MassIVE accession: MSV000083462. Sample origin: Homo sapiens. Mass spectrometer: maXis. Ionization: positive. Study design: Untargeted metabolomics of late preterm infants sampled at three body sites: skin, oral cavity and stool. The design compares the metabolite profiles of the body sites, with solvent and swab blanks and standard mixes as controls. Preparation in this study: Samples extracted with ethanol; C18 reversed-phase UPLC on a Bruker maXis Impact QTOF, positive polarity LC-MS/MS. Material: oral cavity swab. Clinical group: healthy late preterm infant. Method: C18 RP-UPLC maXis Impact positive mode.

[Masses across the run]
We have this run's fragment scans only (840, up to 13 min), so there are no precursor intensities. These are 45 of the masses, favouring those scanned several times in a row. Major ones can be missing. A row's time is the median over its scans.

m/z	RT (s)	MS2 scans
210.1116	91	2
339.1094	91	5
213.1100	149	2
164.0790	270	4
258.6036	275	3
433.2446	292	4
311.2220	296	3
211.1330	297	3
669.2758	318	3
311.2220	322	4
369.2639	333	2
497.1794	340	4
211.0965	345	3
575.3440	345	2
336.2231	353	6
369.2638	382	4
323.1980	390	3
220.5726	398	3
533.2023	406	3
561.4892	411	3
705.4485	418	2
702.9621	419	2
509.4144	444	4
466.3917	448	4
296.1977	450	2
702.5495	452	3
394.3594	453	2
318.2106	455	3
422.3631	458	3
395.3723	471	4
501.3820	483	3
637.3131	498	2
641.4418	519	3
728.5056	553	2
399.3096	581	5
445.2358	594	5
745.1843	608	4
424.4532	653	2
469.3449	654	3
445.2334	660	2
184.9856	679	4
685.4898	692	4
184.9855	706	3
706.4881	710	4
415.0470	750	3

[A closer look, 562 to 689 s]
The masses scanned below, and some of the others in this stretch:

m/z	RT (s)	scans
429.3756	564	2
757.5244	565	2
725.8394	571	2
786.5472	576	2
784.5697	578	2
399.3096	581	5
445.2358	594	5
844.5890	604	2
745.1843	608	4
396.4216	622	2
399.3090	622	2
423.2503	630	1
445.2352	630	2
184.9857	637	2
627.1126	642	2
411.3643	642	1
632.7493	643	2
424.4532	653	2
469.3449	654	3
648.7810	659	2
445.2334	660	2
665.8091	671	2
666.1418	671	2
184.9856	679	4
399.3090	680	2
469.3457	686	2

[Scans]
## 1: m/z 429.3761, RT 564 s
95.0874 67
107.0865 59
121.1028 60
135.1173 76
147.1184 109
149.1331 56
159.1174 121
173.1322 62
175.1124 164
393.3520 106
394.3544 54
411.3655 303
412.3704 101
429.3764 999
Neutral losses: H2O to 411.3655. [M+H]+ of C29H48O2; a weak lead is CCC(CCC(C)C1CCC2C3C(=O)C=C4CC(O)CCC4(C)C3CCC12C)C(C)C or something close to it. (p = 0.51).
Structure candidates for C29H48O2 [M+H]+, most likely first: CCC(CCC(C)C1CCC2C3C(=O)C=C4CC(O)CCC4(C)C3CCC12C)C(C)C 0.35 | CCC(CCC(C)C1CCC2C3C(C=O)=C4CC(O)CCC4(C)C3CCC12C)C(C)C 0.07 | Stigmastane-3,6-dione, CCC(CCC(C)C1CCC2C3CC(=O)C4CC(=O)CCC4(C)C3CCC12C)C(C)C 0.05 | other 0.53

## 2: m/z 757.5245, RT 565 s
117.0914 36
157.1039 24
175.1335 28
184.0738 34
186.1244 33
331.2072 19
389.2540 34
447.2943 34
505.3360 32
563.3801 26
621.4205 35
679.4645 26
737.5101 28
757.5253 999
Ion formula probably C42H75N2NaO6P+. Another ion of the same compound would help confirm this. (p = 0.86)

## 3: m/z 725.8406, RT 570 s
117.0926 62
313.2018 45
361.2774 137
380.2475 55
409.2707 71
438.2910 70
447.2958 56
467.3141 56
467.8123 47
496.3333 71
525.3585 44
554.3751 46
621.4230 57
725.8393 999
Fragments with one fitting formula: 117.0926 C6H13O2+.

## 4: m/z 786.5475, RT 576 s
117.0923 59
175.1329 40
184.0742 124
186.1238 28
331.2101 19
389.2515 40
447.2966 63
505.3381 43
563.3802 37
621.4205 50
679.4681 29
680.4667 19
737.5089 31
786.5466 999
Ion formula probably C44H78NNaO7P+. Another ion of the same compound would help confirm this. (p = 0.72)

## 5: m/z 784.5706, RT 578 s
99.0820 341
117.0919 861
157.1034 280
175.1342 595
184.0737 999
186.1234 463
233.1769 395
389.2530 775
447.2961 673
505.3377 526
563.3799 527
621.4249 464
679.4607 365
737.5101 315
[M]+ of C44H83NO6PS; a weak lead is arachidonoyl monothiophosphatidylcholine, CCCCCC=CCC=CCC=CCC=CCCCC(=O)SC(COCCCCCCCCCCCCCCCC)COP(=O)(O)OCC[N+](C)(C)C or something close to it. This scan alone may not settle the call. (p = 0.54).
Structure candidates for C44H83NO6PS [M]+, most likely first: arachidonoyl monothiophosphatidylcholine, CCCCCC=CCC=CCC=CCC=CCCCC(=O)SC(COCCCCCCCCCCCCCCCC)COP(=O)(O)OCC[N+](C)(C)C 0.33 | other 0.67

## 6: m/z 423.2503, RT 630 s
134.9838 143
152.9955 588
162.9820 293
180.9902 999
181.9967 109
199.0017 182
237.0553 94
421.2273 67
[M+H]+ of C20H39O7P; best candidate, uncertain: dibutyl 2-dibutoxyphosphorylbutanedioate, CCCCOC(=O)CC(C(=O)OCCCC)P(=O)(OCCCC)OCCCC. (p = 0.64). Likely class: Organic phosphonic acids and derivatives.
Structure candidates for C20H39O7P [M+H]+, most likely first: dibutyl 2-dibutoxyphosphorylbutanedioate, CCCCOC(=O)CC(C(=O)OCCCC)P(=O)(OCCCC)OCCCC 0.64 | other 0.36

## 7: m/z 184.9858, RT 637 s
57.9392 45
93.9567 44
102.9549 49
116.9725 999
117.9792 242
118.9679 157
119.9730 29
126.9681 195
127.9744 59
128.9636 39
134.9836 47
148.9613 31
Likely inorganic or metal-containing ion. (p = 0.80)

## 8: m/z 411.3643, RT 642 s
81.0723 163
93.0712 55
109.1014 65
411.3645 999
Composition C29H47O+; not identified further. This scan alone may not settle the call.

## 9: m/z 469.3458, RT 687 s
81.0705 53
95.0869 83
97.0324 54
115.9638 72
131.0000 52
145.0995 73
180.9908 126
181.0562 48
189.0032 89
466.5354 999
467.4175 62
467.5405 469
Fragments with one fitting formula: 95.0869 C7H11+, 81.0705 C6H9+.

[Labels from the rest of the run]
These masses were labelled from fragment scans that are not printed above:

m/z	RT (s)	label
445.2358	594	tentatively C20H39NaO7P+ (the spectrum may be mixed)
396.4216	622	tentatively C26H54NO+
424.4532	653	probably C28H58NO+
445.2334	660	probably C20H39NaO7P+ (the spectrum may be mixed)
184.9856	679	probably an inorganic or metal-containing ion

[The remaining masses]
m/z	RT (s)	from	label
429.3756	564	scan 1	tentatively CCC(CCC(C)C1CCC2C3C(=O)C=C4CC(O)CCC4(C)C3CCC12C)C(C)C or an isomer, C29H48O2 [M+H]+
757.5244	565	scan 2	tentatively C42H75N2NaO6P+
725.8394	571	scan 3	no label
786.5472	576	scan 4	tentatively C44H78NNaO7P+
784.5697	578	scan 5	tentatively arachidonoyl monothiophosphatidylcholine or an isomer, C44H83NO6PS [M]+
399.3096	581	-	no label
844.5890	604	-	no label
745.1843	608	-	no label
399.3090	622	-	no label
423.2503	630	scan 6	tentatively dibutyl 2-dibutoxyphosphorylbutanedioate, C20H39O7P [M+H]+, usually a lab contaminant
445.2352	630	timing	probably [M+Na]+ of the molecule that gives 423.2503 (tentatively dibutyl 2-dibutoxyphosphorylbutanedioate), usually a lab contaminant
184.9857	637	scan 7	probably an inorganic or metal-containing ion
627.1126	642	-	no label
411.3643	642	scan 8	probably C29H47O+
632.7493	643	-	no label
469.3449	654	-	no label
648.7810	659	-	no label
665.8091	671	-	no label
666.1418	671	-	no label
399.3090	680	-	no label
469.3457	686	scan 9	no label

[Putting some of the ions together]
- At 630 s, 2 masses probably come from one molecule, tentatively dibutyl 2-dibutoxyphosphorylbutanedioate (C20H39O7P), usually a lab contaminant: 423.2503 [M+H]+ and 445.2352 [M+Na]+.